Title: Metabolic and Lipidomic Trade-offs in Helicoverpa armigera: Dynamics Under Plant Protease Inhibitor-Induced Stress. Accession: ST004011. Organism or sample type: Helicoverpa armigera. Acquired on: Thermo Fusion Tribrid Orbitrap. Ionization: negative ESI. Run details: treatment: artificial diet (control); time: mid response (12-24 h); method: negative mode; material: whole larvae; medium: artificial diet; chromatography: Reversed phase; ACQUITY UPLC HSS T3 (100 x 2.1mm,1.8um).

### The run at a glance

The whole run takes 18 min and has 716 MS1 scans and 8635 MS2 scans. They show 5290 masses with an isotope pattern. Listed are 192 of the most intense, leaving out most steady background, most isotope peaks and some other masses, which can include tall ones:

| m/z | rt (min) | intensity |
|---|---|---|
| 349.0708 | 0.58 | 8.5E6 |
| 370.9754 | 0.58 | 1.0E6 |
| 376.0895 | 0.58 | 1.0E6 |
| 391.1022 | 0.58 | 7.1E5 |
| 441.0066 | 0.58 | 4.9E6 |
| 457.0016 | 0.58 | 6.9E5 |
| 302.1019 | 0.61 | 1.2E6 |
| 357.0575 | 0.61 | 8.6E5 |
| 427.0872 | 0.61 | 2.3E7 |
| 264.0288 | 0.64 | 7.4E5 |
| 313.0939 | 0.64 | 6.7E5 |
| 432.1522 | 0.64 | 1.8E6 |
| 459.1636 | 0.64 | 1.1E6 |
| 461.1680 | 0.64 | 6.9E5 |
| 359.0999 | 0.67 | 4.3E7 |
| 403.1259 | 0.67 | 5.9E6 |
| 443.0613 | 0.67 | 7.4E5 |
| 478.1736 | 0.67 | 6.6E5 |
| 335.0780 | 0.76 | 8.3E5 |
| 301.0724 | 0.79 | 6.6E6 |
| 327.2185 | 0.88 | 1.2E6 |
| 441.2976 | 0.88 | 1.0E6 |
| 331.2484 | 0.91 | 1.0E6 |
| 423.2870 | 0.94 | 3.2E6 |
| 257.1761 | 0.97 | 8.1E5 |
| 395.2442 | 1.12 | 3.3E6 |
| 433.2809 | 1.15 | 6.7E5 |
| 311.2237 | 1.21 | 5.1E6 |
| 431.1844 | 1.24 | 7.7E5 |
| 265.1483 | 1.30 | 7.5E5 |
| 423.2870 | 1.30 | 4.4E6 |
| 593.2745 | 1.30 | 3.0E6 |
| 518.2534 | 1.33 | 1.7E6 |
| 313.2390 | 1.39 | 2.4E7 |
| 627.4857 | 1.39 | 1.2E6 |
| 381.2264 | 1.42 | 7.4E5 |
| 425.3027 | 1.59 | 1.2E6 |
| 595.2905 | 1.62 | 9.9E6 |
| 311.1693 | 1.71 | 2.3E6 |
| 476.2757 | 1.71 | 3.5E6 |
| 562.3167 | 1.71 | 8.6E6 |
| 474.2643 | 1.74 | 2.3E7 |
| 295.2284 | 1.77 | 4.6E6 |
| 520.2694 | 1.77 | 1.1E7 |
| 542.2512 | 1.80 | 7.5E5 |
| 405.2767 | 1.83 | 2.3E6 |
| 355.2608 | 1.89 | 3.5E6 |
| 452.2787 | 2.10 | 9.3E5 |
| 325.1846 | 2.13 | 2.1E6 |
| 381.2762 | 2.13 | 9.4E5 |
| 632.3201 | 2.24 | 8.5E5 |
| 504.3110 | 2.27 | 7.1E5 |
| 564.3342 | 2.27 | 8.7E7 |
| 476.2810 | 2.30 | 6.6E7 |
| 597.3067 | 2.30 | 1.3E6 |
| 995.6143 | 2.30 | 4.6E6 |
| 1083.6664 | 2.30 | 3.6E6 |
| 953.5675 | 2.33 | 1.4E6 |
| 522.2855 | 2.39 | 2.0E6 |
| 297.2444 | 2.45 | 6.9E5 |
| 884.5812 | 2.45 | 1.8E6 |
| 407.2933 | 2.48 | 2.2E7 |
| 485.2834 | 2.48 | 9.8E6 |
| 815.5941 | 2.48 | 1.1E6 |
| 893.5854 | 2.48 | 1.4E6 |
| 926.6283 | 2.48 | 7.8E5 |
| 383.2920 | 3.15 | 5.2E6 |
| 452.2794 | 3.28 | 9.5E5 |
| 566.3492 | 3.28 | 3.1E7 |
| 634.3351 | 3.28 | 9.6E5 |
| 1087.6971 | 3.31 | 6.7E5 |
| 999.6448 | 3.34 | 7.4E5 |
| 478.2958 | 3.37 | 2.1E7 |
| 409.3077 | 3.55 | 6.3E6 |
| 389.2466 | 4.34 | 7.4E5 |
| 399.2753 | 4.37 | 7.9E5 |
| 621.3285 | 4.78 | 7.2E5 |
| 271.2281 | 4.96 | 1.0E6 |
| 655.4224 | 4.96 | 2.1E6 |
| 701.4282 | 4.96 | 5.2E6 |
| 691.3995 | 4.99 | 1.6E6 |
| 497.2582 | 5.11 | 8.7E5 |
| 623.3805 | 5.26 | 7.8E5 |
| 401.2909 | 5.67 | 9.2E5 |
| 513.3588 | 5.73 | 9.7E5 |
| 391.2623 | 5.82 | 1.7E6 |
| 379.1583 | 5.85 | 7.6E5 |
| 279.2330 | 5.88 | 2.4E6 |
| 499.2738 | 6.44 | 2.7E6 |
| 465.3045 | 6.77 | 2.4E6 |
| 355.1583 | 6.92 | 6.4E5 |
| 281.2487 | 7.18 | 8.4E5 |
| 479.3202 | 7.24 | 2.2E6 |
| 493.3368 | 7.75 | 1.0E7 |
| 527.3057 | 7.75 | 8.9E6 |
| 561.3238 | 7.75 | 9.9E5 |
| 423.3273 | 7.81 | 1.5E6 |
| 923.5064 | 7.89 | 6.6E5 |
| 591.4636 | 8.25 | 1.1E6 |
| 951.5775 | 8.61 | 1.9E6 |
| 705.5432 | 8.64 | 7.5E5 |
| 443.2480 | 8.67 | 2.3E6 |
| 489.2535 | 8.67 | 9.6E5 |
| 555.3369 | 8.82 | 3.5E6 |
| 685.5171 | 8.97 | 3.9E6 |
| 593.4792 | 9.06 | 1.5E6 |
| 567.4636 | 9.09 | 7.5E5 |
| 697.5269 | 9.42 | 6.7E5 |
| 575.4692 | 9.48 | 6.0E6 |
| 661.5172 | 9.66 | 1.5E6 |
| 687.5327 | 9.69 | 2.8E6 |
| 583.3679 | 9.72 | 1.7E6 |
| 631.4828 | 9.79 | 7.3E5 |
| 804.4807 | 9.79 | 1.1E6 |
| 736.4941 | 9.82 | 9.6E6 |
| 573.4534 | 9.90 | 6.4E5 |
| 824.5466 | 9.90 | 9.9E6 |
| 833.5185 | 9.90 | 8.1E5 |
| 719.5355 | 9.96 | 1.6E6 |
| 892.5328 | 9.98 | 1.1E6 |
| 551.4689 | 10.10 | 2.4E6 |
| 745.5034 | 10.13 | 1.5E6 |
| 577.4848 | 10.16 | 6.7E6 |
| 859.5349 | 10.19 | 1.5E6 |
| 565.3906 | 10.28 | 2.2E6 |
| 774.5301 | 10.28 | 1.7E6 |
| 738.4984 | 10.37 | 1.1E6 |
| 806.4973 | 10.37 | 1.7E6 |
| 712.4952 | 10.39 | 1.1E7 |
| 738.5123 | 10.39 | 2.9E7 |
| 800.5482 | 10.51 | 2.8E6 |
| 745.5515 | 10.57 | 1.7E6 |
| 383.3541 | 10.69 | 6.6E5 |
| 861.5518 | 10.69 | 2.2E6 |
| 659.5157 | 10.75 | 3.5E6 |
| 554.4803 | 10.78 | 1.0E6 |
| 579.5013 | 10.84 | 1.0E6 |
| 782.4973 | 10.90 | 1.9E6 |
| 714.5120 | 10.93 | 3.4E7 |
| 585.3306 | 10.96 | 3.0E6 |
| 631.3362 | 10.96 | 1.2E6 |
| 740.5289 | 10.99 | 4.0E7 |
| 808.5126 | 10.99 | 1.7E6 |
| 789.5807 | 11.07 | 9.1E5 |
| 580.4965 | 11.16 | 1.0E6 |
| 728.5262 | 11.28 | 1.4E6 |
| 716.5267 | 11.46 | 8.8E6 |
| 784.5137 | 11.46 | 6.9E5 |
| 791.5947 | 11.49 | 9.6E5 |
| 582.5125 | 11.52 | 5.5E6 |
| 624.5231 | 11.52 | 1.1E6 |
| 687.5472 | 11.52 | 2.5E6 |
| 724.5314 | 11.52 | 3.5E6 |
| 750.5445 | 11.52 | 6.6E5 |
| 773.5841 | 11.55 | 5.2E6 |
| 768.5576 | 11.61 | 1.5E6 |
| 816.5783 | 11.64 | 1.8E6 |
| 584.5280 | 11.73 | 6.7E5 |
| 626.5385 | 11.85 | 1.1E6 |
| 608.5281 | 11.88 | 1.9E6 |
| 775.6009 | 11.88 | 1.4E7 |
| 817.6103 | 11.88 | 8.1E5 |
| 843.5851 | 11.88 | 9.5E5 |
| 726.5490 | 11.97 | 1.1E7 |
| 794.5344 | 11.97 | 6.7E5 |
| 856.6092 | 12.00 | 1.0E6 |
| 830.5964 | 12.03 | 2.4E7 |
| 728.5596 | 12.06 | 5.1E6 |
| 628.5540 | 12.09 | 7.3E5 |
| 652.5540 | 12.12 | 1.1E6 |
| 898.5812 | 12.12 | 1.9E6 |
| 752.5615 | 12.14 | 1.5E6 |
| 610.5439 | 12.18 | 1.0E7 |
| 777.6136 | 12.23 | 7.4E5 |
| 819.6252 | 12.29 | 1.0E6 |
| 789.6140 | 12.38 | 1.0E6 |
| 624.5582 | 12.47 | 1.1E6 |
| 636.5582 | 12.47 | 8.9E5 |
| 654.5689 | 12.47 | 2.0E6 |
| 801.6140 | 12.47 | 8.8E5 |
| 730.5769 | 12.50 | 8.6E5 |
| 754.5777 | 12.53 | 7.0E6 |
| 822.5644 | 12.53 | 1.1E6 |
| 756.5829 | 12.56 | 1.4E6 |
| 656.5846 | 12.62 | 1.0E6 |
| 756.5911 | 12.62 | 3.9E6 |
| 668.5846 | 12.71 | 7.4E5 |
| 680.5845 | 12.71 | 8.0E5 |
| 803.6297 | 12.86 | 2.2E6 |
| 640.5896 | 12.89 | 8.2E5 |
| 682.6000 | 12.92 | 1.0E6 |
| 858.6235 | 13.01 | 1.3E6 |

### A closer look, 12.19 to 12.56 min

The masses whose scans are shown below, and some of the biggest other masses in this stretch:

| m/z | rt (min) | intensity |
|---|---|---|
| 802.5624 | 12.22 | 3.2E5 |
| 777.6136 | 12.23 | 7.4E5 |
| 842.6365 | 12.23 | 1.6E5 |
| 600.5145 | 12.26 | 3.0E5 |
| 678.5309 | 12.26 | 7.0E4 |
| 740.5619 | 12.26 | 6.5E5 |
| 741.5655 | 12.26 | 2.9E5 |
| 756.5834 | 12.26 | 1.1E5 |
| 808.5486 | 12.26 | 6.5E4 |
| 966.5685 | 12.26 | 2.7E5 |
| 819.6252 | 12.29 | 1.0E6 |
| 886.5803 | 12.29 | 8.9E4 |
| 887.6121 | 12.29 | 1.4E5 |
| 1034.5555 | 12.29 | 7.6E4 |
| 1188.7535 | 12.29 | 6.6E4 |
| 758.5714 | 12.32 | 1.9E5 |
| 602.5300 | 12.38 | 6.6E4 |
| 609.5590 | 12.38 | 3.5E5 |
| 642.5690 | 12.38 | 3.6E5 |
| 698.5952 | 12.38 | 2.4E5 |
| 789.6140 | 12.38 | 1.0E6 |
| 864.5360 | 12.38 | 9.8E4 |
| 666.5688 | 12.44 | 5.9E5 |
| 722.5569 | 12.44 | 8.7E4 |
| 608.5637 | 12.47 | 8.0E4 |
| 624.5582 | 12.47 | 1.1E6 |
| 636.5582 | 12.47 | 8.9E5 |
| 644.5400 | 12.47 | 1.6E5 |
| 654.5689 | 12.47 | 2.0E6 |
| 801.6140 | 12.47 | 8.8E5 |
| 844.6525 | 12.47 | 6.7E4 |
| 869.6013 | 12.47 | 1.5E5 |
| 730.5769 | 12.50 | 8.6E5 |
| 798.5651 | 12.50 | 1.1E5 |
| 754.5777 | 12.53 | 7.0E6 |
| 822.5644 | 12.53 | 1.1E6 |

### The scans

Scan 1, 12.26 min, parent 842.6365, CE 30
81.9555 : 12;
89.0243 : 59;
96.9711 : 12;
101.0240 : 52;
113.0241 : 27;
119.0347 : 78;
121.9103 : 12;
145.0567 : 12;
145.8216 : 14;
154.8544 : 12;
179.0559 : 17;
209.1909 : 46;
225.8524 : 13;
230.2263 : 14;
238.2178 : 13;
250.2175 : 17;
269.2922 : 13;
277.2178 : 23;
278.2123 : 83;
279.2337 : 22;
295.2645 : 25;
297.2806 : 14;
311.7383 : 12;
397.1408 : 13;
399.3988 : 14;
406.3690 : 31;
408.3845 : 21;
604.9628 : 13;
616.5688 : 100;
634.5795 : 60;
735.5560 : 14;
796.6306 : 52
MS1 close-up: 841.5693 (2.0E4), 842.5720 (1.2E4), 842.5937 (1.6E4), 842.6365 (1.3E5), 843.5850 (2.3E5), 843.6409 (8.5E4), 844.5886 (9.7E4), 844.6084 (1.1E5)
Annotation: The ion is C47H88NO11-. Estimated probability 0.98.
Assigned peaks: 796.6306 C46H86NO9- loss of CH2O2 | 634.5795 C40H76NO4- | 616.5688 C40H74NO3- | 408.3845 C26H50NO2- | 406.3690 C26H48NO2- | 399.3988 C29H51- | 297.2806 C19H37O2- | 295.2645 C19H35O2- | 279.2337 C18H31O2- | 278.2123 C17H28NO2- | 277.2178 C18H29O2- | 250.2175 C16H28NO- | 238.2178 C15H28NO- | 209.1909 C14H25O- | 179.0559 C6H11O6- | 119.0347 C4H7O4- | 113.0241 C5H5O3- | 101.0240 C4H5O3- | 89.0243 C3H5O3-

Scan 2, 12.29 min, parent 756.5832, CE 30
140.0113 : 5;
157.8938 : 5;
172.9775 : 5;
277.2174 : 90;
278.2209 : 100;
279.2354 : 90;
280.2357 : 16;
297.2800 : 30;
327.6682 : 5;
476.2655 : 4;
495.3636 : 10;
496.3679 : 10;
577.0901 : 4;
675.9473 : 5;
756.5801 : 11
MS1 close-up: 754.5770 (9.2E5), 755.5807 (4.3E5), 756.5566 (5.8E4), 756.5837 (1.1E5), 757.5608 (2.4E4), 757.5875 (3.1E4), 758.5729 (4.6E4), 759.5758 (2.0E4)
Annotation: Tentative composition C43H81NO7P-. The selected precursor is its M+2 isotope peak.

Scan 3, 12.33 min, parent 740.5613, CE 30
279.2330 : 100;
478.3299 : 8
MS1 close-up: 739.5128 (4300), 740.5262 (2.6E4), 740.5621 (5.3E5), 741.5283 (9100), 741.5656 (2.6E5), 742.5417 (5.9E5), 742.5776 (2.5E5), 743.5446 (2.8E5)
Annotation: Tentative composition C42H79NO7P-.
Assigned peaks: 478.3299 C24H49NO6P- | 279.2330 C18H31O2-

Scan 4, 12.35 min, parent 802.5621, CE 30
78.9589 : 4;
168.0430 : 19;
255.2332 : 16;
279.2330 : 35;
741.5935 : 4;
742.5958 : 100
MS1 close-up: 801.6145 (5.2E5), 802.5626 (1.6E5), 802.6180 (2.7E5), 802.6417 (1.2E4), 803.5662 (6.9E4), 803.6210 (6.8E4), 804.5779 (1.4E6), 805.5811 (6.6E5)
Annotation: Tentative composition C43H81NO10P-. Some main peaks are unassigned, so the spectrum may be mixed. The spectrum may be mixed.

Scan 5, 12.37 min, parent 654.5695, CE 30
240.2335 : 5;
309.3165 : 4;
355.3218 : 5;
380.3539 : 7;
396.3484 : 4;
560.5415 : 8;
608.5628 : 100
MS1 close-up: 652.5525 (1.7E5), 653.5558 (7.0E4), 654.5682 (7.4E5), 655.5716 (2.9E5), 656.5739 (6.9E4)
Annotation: The ion is C39H76NO6-. Estimated probability 1.00.
Assigned peaks: 608.5628 C38H74NO4- loss of CH2O2 | 560.5415 C37H70NO2- loss of C2H6O4 | 396.3484 C24H46NO3- | 380.3539 C24H46NO2- | 355.3218 C22H43O3- | 309.3165 C21H41O- | 240.2335 C15H30NO-

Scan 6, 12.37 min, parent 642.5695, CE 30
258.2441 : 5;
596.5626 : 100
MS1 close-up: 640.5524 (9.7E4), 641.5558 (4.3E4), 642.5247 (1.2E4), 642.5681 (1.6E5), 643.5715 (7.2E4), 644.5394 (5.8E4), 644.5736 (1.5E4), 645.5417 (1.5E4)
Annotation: The ion is C38H76NO6-. Estimated probability 1.00. Class: Sphingolipids.
Assigned peaks: 596.5626 C37H74NO4- loss of CH2O2 | 258.2441 C15H32NO2-

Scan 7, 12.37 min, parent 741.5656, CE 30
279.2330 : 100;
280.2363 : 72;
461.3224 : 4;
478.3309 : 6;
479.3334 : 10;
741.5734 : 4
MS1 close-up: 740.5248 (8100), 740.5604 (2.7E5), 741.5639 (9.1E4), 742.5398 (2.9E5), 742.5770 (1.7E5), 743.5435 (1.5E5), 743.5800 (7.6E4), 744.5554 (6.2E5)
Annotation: Tentative composition C42H79NO7P-.

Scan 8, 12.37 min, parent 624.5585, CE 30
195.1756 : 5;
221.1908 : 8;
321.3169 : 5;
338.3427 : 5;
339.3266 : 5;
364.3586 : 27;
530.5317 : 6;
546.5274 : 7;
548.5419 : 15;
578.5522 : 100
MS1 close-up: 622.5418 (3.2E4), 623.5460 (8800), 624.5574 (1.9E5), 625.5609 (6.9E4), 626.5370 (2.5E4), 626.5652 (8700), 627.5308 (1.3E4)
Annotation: The ion is C38H74NO5-. Estimated probability 1.00. Class: Sphingolipids.
Assigned peaks: 578.5522 C37H72NO3- loss of CH2O2 | 548.5419 C36H70NO2- loss of C2H4O3 | 546.5274 C36H68NO2- loss of C2H6O3 | 530.5317 C36H68NO- loss of C2H6O4 | 364.3586 C24H46NO- | 339.3266 C22H43O2- | 338.3427 C22H44NO- | 321.3169 C22H41O- | 221.1908 C15H25O- | 195.1756 C13H23O-

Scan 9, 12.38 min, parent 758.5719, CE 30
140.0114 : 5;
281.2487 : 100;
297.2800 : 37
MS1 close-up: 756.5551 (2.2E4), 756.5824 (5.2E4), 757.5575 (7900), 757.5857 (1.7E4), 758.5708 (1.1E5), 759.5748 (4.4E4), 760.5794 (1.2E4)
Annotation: phosphatidylethanolamine; PE 18:1_19:0; C42H82NO8P; [M-H]-. Chain lengths come from the fragments; sn-positions and double-bond positions are open.
Assigned peaks: 297.2800 C19H37O2- | 281.2487 C18H33O2- | 140.0114 C2H7NO4P-

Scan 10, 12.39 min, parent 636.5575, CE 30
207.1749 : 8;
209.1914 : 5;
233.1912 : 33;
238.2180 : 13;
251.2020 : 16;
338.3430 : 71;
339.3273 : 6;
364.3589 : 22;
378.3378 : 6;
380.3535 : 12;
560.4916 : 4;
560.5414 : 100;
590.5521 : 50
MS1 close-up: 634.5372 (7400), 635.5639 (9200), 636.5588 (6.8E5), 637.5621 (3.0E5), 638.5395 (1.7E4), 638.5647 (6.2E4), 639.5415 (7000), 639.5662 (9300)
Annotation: The ion is C39H74NO5-. Estimated probability 0.99. Class: Fatty Acyls.
Assigned peaks: 590.5521 C38H72NO3- loss of CH2O2 | 560.5414 C37H70NO2- loss of C2H4O3 | 380.3535 C24H46NO2- | 378.3378 C24H44NO2- | 364.3589 C24H46NO- | 339.3273 C22H43O2- | 338.3430 C22H44NO- | 251.2020 C16H27O2- | 238.2180 C15H28NO- | 233.1912 C16H25O- | 209.1914 C14H25O- | 207.1749 C14H23O-

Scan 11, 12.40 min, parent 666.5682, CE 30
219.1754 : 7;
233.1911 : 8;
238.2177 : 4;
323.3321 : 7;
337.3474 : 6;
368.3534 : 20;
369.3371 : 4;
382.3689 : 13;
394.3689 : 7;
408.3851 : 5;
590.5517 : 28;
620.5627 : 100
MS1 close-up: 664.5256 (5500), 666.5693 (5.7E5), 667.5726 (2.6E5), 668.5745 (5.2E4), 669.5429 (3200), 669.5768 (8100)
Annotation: The ion is C40H76NO6-. Estimated probability 1.00. Class: Fatty Acyls.
Assigned peaks: 620.5627 C39H74NO4- loss of CH2O2 | 590.5517 C38H72NO3- loss of C2H4O3 | 408.3851 C26H50NO2- | 394.3689 C25H48NO2- | 382.3689 C24H48NO2- | 369.3371 C23H45O3- | 368.3534 C23H46NO2- | 337.3474 C23H45O- | 323.3321 C22H43O- | 238.2177 C15H28NO- | 233.1911 C16H25O- | 219.1754 C15H23O-

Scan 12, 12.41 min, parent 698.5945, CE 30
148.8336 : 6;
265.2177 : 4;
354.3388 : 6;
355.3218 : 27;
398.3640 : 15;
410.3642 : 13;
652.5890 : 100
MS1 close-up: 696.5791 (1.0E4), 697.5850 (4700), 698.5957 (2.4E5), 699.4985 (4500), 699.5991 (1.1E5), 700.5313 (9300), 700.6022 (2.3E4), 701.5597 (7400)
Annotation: The ion is C41H80NO7-. Estimated probability 1.00. Class: Sphingolipids.
Assigned peaks: 652.5890 C40H78NO5- loss of CH2O2 | 410.3642 C25H48NO3- | 398.3640 C24H48NO3- | 355.3218 C22H43O3- | 354.3388 C22H44NO2- | 265.2177 C17H29O2-

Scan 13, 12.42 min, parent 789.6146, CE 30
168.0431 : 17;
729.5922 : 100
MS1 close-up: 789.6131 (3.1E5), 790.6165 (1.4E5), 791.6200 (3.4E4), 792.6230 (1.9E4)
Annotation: Lipid: SM 37:1;O2 (C42H85N2O6P, [M+HCOO]-). Only the total of carbons and double bonds is known.
Assigned peaks: 729.5922 C41H82N2O6P- loss of C2H4O2 | 168.0431 C4H11NO4P-

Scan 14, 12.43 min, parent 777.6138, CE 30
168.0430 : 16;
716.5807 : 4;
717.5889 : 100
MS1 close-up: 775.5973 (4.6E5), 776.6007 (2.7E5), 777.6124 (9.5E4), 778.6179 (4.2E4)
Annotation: Fragments are those of a sphingomyelin. Mass fits SM 36:0;O2, C41H85N2O6P, as [M+HCOO]-.
Assigned peaks: 717.5889 C40H82N2O6P- loss of C2H4O2 | 168.0430 C4H11NO4P-

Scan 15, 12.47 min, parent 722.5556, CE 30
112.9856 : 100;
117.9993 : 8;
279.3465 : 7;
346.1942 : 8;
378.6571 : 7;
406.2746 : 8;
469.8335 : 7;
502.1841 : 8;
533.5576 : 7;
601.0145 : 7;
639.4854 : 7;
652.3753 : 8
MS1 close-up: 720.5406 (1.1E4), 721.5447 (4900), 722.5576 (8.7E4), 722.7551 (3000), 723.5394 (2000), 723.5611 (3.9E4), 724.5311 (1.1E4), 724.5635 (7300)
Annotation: Comes out with scan 5, and the two masses fit one molecule, C38H75NO4, as [M+HCOO]- there and [M+HCOO+HCOONa]- here. The ion is then C40H77NNaO8-.
Assigned peaks: 639.4854 C37H67O8- | 112.9856 C2H2NaO4-

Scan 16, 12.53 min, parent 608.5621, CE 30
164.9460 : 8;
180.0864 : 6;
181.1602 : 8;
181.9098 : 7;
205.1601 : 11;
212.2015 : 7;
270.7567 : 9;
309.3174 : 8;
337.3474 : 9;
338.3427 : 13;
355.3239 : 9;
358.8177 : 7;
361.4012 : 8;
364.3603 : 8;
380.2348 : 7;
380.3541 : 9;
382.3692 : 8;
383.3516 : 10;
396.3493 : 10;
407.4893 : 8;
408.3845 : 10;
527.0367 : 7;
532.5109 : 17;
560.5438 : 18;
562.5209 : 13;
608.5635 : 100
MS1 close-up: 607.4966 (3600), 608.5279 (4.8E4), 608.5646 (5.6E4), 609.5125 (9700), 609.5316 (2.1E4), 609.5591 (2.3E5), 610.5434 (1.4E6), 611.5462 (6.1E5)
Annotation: Elutes with scan 5, and the two masses fit one molecule, C38H75NO4, as [M+HCOO]- there and [M-H]- here. A weak lead: Cer 38:1;O3, C38H75NO4, [M-H]-. Estimated probability 0.58.
Assigned peaks: 608.5635 C38H74NO4- precursor | 562.5209 C36H68NO3- loss of C2H6O | 560.5438 C37H70NO2- loss of CH4O2 | 532.5109 C35H66NO2- loss of C3H8O2 | 408.3845 C26H50NO2- | 396.3493 C24H46NO3- | 383.3516 C24H47O3- | 382.3692 C24H48NO2- | 380.3541 C24H46NO2- | 364.3603 C24H46NO- | 338.3427 C22H44NO- | 337.3474 C23H45O- | 309.3174 C21H41O- | 212.2015 C13H26NO- | 205.1601 C14H21O- | 181.1602 C12H21O-

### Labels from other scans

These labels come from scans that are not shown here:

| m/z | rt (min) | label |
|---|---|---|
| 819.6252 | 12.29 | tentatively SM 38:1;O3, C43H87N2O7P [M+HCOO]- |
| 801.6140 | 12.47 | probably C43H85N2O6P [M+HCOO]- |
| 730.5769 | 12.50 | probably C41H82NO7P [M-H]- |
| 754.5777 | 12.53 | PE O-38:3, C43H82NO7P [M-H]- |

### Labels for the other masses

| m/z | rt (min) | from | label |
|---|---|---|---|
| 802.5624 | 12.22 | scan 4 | tentatively C43H81NO10P- (the spectrum may be mixed) |
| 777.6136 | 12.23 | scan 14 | SM 36:0;O2, C41H85N2O6P [M+HCOO]- |
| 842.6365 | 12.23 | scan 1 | C47H88NO11- |
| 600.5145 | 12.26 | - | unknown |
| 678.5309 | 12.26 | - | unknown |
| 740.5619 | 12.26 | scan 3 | tentatively C42H79NO7P- |
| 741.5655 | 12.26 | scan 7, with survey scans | probably an isotope peak of 740.5619 |
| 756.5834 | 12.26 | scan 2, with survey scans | probably an isotope peak of 754.5768 |
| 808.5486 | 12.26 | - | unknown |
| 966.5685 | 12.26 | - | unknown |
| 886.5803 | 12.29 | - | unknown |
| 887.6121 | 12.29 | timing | probably [M+HCOO+HCOONa]- of the molecule that gives 819.6252 (tentatively SM 38:1;O3) |
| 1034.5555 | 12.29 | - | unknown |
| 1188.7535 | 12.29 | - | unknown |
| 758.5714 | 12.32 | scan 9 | PE 18:1_19:0, C42H82NO8P [M-H]- |
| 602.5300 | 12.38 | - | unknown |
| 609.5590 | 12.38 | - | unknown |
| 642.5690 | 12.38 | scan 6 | C38H76NO6- |
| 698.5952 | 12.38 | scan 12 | C41H80NO7- |
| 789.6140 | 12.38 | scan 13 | SM 37:1;O2, C42H85N2O6P [M+HCOO]- |
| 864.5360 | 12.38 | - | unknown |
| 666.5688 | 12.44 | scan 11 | C40H76NO6- |
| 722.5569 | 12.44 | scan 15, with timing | tentatively C40H77NNaO8-, though it may just be [M+CF3COO]- of the molecule that gives 608.5637 (tentatively Cer 38:1;O3) |
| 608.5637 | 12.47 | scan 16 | tentatively Cer 38:1;O3, C38H75NO4 [M-H]- |
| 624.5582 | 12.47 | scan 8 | C38H74NO5- |
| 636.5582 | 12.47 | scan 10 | C39H74NO5- |
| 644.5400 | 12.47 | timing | probably [M+Cl]- of the molecule that gives 608.5637 (tentatively Cer 38:1;O3) |
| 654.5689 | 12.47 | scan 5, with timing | probably [M+HCOO]- of the molecule that gives 608.5637 (tentatively Cer 38:1;O3) |
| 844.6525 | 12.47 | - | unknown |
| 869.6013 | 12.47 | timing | probably [M+HCOO+HCOONa]- of the molecule that gives 801.6140 (C43H85N2O6P) |
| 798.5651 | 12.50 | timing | probably [M-H+HCOONa]- of the molecule that gives 730.5769 (C41H82NO7P) |
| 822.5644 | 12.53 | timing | probably [M-H+HCOONa]- of the molecule that gives 754.5777 (PE O-38:3) |

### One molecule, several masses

- At 12.29 min, 2 masses probably come from one molecule, tentatively SM 38:1;O3 (C43H87N2O7P): 819.6252 [M+HCOO]- and 887.6121 [M+HCOO+HCOONa]-.
- At 12.47 min, 3 masses probably come from one molecule, tentatively Cer 38:1;O3 (C38H75NO4): 608.5637 [M-H]-, 654.5689 [M+HCOO]- and 644.5400 [M+Cl]-.
- At 12.47 min, 2 masses probably come from one molecule, C43H85N2O6P: 801.6140 [M+HCOO]- and 869.6013 [M+HCOO+HCOONa]-.
- At 12.50 min, 2 masses probably come from one molecule, C41H82NO7P: 730.5769 [M-H]- and 798.5651 [M-H+HCOONa]-.
- At 12.53 min, 2 masses probably come from one molecule, PE O-38:3 (C43H82NO7P): 754.5777 [M-H]- and 822.5644 [M-H+HCOONa]-.